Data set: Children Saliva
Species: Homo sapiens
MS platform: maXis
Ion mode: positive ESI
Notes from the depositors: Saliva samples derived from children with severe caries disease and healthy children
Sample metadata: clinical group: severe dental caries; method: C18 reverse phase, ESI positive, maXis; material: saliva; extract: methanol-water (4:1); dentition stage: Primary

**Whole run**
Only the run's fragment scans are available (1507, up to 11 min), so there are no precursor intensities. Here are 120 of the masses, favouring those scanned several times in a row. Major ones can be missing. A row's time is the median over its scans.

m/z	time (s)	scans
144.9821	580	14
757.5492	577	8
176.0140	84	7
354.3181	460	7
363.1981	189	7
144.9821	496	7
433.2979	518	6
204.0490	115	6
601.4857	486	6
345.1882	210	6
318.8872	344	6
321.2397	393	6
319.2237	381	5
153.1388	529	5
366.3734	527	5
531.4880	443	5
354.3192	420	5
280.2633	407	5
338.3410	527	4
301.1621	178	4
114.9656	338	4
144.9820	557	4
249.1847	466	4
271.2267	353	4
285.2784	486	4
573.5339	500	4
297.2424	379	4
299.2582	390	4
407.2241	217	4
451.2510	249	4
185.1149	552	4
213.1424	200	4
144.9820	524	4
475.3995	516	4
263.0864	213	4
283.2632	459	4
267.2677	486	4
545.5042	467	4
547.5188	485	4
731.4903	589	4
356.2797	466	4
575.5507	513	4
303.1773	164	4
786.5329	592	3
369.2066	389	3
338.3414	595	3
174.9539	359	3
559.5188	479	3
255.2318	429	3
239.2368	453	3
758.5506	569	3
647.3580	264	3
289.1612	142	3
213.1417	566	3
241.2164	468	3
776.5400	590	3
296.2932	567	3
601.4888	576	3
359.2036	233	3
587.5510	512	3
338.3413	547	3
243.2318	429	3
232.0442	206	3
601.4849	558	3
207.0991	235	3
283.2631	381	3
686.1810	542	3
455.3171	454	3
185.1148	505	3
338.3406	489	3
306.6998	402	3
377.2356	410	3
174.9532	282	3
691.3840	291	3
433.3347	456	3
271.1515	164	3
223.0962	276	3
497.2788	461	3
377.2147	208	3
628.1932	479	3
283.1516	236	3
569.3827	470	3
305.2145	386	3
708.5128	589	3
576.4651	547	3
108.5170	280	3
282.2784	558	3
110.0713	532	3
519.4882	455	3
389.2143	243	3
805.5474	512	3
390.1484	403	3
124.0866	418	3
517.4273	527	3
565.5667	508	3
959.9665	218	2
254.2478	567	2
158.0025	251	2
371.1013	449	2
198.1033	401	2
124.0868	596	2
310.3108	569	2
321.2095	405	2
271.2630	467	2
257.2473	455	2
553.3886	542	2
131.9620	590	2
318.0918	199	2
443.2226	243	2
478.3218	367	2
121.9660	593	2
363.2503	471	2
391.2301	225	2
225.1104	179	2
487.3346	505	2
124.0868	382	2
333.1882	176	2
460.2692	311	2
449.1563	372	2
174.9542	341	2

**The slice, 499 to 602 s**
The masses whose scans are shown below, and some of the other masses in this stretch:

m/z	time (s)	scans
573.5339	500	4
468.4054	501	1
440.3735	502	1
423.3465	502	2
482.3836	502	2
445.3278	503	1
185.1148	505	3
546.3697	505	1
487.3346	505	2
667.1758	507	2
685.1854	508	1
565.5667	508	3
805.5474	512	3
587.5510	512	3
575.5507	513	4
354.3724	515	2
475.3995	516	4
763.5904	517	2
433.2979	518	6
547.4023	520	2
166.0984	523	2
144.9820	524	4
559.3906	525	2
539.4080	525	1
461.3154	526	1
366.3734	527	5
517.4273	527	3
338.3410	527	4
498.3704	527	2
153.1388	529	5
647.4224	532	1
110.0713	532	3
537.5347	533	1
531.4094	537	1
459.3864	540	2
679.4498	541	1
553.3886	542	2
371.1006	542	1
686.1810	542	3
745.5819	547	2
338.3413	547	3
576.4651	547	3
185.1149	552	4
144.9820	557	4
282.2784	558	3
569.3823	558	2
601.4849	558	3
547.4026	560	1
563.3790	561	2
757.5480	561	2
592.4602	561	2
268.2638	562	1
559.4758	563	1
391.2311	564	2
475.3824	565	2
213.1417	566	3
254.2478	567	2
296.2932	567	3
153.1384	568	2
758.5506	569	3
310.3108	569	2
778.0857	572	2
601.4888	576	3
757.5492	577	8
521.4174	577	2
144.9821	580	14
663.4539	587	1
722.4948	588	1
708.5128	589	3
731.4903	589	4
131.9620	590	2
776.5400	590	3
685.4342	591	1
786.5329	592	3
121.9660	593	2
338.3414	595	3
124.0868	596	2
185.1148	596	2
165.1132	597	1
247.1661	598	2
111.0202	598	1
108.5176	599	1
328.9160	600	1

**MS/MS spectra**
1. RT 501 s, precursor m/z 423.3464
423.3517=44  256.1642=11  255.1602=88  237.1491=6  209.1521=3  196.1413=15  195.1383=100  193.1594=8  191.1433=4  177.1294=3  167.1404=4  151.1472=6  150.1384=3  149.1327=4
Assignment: Likely formula C26H46O4 ([M+H]+, ion C26H47O4+).
Assigned peaks:
- m/z 149.1327 C11H17+
- m/z 151.1472 C11H19+
- m/z 191.1433 C13H19O+
- m/z 193.1594 C13H21O+
- m/z 195.1383 C12H19O2+
- m/z 237.1491 C14H21O3+
- m/z 255.1602 C14H23O4+

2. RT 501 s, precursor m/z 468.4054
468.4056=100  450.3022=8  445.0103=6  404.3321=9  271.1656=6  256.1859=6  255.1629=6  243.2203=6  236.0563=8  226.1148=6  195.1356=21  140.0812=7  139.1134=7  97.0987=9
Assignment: Tentative composition C28H54NO4+.

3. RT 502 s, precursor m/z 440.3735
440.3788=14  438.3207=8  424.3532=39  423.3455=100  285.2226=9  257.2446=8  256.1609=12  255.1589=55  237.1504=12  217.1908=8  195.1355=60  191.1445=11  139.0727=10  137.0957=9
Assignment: Comes out with scan 1, and together they fit one molecule, C26H46O4, as [M+H]+ there and [M+NH4]+ here. So this ion is probably C26H50NO4+.
Assigned peaks:
- m/z 137.0957 C9H13O+
- m/z 255.1589 C14H23O4+
- m/z 423.3455 C26H47O4+ (NH3 lost)

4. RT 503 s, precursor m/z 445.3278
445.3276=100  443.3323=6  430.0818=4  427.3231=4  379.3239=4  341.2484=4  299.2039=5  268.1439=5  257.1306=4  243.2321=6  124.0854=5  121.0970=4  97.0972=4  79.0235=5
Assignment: Comes out with scan 1, and the two masses fit one molecule, C26H46O4, as [M+H]+ there and [M+Na]+ here. That would make the ion C26H46NaO4+.

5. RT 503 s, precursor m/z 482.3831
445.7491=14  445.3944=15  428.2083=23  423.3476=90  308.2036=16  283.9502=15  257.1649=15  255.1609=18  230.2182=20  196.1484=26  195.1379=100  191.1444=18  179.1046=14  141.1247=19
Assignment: Tentative composition C28H52NO5+. This scan alone may not settle the call.

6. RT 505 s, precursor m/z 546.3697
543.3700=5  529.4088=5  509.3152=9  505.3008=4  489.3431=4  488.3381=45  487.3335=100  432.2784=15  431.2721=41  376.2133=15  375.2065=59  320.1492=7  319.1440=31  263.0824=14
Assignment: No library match. Ranked ion formulas (unconfirmed): C34H48N3O3+ 0.10.

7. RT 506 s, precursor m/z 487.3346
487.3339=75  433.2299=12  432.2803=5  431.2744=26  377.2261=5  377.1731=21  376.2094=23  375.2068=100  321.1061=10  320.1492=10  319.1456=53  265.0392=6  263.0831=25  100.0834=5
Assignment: Likely formula C30H47O3P ([M+H]+, ion C30H48O3P+). This scan alone may not settle the call.
Ranked candidates for C30H47O3P [M+H]+:
- 7% CCP(=O)(Oc1ccc(C(C)(C)C)cc1C(C)(C)C)Oc1ccc(C(C)(C)C)cc1C(C)(C)C (in silico)
- 6% bis(2,4-ditert-butyl-6-methylphenyl) hydrogen phosphite, Cc1cc(C(C)(C)C)cc(C(C)(C)C)c1OP(O)Oc1c(C)cc(C(C)(C)C)cc1C(C)(C)C
- 4% bis(2,4-ditert-butylphenyl) ethyl phosphite, CCOP(Oc1ccc(C(C)(C)C)cc1C(C)(C)C)Oc1ccc(C(C)(C)C)cc1C(C)(C)C
- 4% bis(2,6-ditert-butyl-4-methylphenyl) hydrogen phosphite, Cc1cc(C(C)(C)C)c(OP(O)Oc2c(C(C)(C)C)cc(C)cc2C(C)(C)C)c(C(C)(C)C)c1
- 79% none of these
Assigned peaks:
- m/z 263.0831 C14H16O3P+
- m/z 319.1456 C18H24O3P+
- m/z 375.2068 C22H32O3P+
- m/z 377.2261 C22H34O3P+
- m/z 487.3339 precursor

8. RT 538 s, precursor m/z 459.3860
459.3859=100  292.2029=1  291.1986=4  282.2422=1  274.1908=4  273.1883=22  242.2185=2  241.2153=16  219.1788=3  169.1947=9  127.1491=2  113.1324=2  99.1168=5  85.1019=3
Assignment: Likely formula C27H54O3S ([M+H]+, ion C27H55O3S+).
Ranked candidates for C27H54O3S [M+H]+:
- 13% CCCCCCCCCCCCOC(=O)CCS(=O)CCCCCCCCCCCC (in silico)
- 87% none of these
Assigned peaks:
- m/z 85.1019 C6H13+
- m/z 99.1168 C7H15+
- m/z 113.1324 C8H17+
- m/z 127.1491 C9H19+
- m/z 169.1947 C12H25+
- m/z 219.1788 C12H27OS+
- m/z 241.2153 C15H29O2+
- m/z 273.1883 C15H29O2S+
- m/z 291.1986 C15H31O3S+
- m/z 459.3859 precursor

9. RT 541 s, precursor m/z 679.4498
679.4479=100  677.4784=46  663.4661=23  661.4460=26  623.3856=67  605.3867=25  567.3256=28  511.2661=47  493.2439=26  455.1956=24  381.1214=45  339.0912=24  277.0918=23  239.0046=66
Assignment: Tentative composition C42H64O5P+. This scan alone may not settle the call.

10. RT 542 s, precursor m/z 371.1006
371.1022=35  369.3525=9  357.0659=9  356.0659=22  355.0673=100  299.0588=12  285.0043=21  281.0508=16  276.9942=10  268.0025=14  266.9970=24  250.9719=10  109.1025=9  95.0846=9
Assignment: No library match. No confident formula.

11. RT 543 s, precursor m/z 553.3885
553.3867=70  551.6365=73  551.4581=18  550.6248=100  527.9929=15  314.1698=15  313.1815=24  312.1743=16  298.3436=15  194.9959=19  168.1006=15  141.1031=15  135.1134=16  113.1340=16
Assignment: Tentative composition C33H54NaO5+. This scan alone may not settle the call. Some main peaks are unassigned, so the spectrum may be mixed.

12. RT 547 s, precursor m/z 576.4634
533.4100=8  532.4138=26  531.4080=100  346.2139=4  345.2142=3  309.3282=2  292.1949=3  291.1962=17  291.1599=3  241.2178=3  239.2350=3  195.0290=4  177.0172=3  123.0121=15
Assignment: Tentative composition C32H66NO5S+. This scan alone may not settle the call.
Assigned peaks:
- m/z 123.0121 C3H7O3S+
- m/z 291.1962 C18H27O3+
- m/z 531.4080 C30H59O5S+ (C2H7N lost)

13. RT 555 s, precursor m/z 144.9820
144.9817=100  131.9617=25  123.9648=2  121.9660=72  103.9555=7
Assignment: Likely inorganic or metal-containing ion.

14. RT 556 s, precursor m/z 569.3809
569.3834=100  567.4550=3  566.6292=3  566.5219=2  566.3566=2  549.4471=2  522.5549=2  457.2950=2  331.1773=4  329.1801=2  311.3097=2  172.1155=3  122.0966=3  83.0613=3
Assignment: Tentative composition C30H58NaO6S+. This ion alone may not settle the call.

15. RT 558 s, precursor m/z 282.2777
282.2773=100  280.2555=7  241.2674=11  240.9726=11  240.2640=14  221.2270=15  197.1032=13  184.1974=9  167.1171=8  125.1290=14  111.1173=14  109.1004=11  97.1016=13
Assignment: Composition C18H36NO+; not identified further. This scan alone may not settle the call.

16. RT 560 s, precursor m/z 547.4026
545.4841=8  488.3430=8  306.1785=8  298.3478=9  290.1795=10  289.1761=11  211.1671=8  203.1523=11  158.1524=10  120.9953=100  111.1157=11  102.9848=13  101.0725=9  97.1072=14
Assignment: Tentative composition C30H59O6S+. This scan alone may not settle the call.
Ranked candidates for C30H58O6S [M+H]+:
- 33% Propanoic acid, 3,3'-sulfonylbis-, didodecyl ester, CCCCCCCCCCCCOC(=O)CCS(=O)(=O)CCC(=O)OCCCCCCCCCCCC
- 67% none of these
Assigned peaks:
- m/z 102.9848 C3H3O2S+
- m/z 111.1157 C8H15+
- m/z 120.9953 C3H5O3S+

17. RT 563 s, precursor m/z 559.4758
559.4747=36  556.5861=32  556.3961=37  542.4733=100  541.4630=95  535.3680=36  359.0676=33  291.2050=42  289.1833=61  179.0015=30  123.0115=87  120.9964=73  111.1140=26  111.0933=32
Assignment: Tentative composition C36H63O4+. This scan alone may not settle the call. Some main peaks are unassigned, so the spectrum may be mixed.

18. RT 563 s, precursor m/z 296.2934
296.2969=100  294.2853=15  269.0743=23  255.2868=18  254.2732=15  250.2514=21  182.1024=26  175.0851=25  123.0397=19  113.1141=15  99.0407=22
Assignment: Tentative composition C19H38NO+. This scan alone may not settle the call. Some main peaks are unassigned, so the spectrum may be mixed.

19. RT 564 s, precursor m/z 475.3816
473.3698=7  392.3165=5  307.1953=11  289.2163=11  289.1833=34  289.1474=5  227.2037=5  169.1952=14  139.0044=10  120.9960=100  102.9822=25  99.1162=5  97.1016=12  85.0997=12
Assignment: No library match. No confident formula.

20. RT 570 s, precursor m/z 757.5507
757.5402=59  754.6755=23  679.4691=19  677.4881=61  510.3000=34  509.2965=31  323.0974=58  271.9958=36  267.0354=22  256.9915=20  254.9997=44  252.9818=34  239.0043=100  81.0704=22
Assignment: Tentative composition C41H78N2O8P+.

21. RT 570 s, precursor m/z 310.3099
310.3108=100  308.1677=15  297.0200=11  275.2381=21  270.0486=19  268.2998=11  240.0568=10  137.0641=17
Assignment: Tentative composition C20H40NO+. This scan alone may not settle the call.

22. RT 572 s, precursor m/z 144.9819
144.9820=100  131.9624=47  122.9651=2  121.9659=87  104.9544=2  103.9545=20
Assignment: Likely inorganic or metal-containing ion.

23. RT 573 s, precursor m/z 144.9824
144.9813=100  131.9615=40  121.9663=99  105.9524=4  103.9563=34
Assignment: Likely inorganic or metal-containing ion.

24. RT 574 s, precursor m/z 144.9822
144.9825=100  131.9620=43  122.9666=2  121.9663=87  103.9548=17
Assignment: Likely inorganic or metal-containing ion.

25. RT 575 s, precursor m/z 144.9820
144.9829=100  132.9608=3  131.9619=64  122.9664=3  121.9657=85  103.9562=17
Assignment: Likely inorganic or metal-containing ion.

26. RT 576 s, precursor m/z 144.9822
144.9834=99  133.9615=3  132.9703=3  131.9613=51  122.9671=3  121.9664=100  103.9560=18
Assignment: Probably not a sample metabolite as such: iron adduct ion, FeC3H7NO2+. This scan alone may not settle the call.

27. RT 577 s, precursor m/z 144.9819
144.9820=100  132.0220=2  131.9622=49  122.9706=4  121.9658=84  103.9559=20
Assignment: Likely inorganic or metal-containing ion.

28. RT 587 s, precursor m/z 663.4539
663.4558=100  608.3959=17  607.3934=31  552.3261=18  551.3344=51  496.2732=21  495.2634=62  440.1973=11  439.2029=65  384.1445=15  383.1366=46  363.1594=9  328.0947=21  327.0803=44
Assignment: Likely Tris(2,4-di-tert-butylphenyl)phosphate, CC(C)(C)c1ccc(OP(=O)(Oc2ccc(C(C)(C)C)cc2C(C)(C)C)Oc2ccc(C(C)(C)C)cc2C(C)(C)C)c(C(C)(C)C)c1 (C42H63O4P, [M+H]+).

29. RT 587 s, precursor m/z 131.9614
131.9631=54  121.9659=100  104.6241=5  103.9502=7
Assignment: Likely inorganic or metal-containing ion. This scan alone may not settle the call.

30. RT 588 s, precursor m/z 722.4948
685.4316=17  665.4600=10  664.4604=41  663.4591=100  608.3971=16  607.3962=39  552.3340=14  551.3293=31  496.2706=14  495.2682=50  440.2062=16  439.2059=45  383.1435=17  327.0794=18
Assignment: Tentative composition C44H69NO5P+.
Assigned peaks:
- m/z 439.2059 C26H32O4P+
- m/z 495.2682 C30H40O4P+
- m/z 551.3293 C34H48O4P+
- m/z 665.4600 C41H64NO4P+•

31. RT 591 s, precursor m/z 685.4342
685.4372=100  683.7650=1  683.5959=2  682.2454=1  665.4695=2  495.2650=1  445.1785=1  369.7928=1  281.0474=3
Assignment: Elutes with scan 28, and together they fit one molecule, C42H63O4P, as [M+H]+ there and [M+Na]+ here. So this ion is probably C42H63NaO4P+.

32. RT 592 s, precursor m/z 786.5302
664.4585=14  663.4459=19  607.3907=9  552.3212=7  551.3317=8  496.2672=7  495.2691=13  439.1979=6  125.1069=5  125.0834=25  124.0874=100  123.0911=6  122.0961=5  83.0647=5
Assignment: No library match. No confident formula.

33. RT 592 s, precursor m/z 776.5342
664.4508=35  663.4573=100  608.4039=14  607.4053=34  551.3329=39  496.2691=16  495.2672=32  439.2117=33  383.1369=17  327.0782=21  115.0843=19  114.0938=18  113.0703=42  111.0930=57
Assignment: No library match. No confident formula.

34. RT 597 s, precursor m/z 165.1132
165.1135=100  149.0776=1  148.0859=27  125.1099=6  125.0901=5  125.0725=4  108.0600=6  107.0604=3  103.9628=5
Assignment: Likely formula C8H12N4 ([M+H]+, ion C8H13N4+).
Ranked candidates for C8H12N4 [M+H]+:
- 22% 1-pyrimidin-2-ylpyrrolidin-3-amine, NC1CCN(c2ncccn2)C1
- 78% none of these
Assigned peaks:
- m/z 107.0604 C6H7N2+ (C2H6N2 lost)
- m/z 148.0859 C8H10N3+ (NH3 lost)
- m/z 165.1135 precursor

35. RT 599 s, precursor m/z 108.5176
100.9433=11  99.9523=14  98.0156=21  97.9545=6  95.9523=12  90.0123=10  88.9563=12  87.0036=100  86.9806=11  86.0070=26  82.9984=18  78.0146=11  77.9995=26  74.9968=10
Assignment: Likely inorganic or metal-containing ion. This scan alone may not settle the call.

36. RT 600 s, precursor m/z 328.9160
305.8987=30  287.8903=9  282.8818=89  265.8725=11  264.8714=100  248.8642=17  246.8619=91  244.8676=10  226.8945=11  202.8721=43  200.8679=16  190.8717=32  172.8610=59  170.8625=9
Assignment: Likely inorganic or metal-containing ion.

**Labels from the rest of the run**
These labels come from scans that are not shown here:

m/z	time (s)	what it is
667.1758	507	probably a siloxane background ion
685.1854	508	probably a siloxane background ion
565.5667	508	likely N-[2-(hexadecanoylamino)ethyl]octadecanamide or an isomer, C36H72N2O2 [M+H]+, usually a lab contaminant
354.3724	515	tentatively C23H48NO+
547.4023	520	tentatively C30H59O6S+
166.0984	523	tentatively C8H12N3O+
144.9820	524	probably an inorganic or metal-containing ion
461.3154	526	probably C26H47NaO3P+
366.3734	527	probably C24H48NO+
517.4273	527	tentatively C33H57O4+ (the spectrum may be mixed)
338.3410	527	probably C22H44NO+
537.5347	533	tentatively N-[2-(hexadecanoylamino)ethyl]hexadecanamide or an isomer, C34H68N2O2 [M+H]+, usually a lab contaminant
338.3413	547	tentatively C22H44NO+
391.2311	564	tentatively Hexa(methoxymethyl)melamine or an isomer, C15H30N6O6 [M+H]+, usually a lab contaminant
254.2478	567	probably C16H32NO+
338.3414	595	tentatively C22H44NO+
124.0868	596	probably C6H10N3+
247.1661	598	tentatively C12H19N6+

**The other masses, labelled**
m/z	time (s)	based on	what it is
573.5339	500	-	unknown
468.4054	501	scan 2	tentatively C28H54NO4+
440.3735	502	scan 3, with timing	probably [M+NH4]+ of the molecule that gives 423.3465 (C26H46O4)
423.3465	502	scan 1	probably C26H46O4 [M+H]+
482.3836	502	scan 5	tentatively C28H52NO5+
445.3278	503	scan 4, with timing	probably [M+Na]+ of the molecule that gives 423.3465 (C26H46O4)
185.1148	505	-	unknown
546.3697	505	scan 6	unknown
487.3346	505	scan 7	probably C30H47O3P [M+H]+
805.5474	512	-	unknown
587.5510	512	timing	probably [M+Na]+ of the molecule that gives 565.5667 (likely N-[2-(hexadecanoylamino)ethyl]octadecanamide or an isomer), usually a lab contaminant
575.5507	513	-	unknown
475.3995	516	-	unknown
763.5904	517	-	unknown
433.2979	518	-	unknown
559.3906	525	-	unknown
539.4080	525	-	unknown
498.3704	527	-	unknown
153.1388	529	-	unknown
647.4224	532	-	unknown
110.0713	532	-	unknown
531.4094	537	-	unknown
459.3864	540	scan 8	probably C27H54O3S [M+H]+
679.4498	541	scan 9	tentatively C42H64O5P+
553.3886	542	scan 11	tentatively C33H54NaO5+ (the spectrum may be mixed)
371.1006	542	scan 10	unknown
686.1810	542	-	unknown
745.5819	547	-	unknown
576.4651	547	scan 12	tentatively C32H66NO5S+
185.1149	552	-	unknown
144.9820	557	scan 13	probably an inorganic or metal-containing ion
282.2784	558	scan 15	probably C18H36NO+
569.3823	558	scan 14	tentatively C30H58NaO6S+
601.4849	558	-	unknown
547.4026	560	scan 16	tentatively C30H59O6S+
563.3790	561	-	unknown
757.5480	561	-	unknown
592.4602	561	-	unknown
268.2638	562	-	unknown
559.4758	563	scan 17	tentatively C36H63O4+ (the spectrum may be mixed)
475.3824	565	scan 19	unknown
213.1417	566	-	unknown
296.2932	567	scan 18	tentatively C19H38NO+ (the spectrum may be mixed)
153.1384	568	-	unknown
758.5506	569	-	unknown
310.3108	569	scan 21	tentatively C20H40NO+
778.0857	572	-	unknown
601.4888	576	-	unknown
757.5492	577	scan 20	tentatively C41H78N2O8P+
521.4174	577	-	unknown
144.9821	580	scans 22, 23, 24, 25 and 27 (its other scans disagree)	probably an inorganic or metal-containing ion
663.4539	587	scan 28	likely Tris(2,4-di-tert-butylphenyl)phosphate, C42H63O4P [M+H]+, usually a lab contaminant
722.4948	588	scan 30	tentatively C44H69NO5P+
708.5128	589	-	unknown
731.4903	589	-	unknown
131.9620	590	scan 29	probably an inorganic or metal-containing ion
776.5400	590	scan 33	unknown
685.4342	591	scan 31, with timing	probably [M+Na]+ of the molecule that gives 663.4539 (likely Tris(2,4-di-tert-butylphenyl)phosphate), usually a lab contaminant
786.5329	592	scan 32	unknown
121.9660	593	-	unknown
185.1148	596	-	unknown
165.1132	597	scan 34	probably C8H12N4 [M+H]+
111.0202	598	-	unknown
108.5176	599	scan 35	probably an inorganic or metal-containing ion
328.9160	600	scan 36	probably an inorganic or metal-containing ion

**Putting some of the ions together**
- At 502 s, 3 masses probably come from one molecule, C26H46O4: 423.3465 [M+H]+, 445.3278 [M+Na]+ and 440.3735 [M+NH4]+.
- At 508 s, 2 masses probably come from one molecule, likely N-[2-(hexadecanoylamino)ethyl]octadecanamide or an isomer (C36H72N2O2), usually a lab contaminant: 565.5667 [M+H]+ and 587.5510 [M+Na]+.
- At 587 s, 2 masses probably come from one molecule, likely Tris(2,4-di-tert-butylphenyl)phosphate (C42H63O4P), usually a lab contaminant: 663.4539 [M+H]+ and 685.4342 [M+Na]+.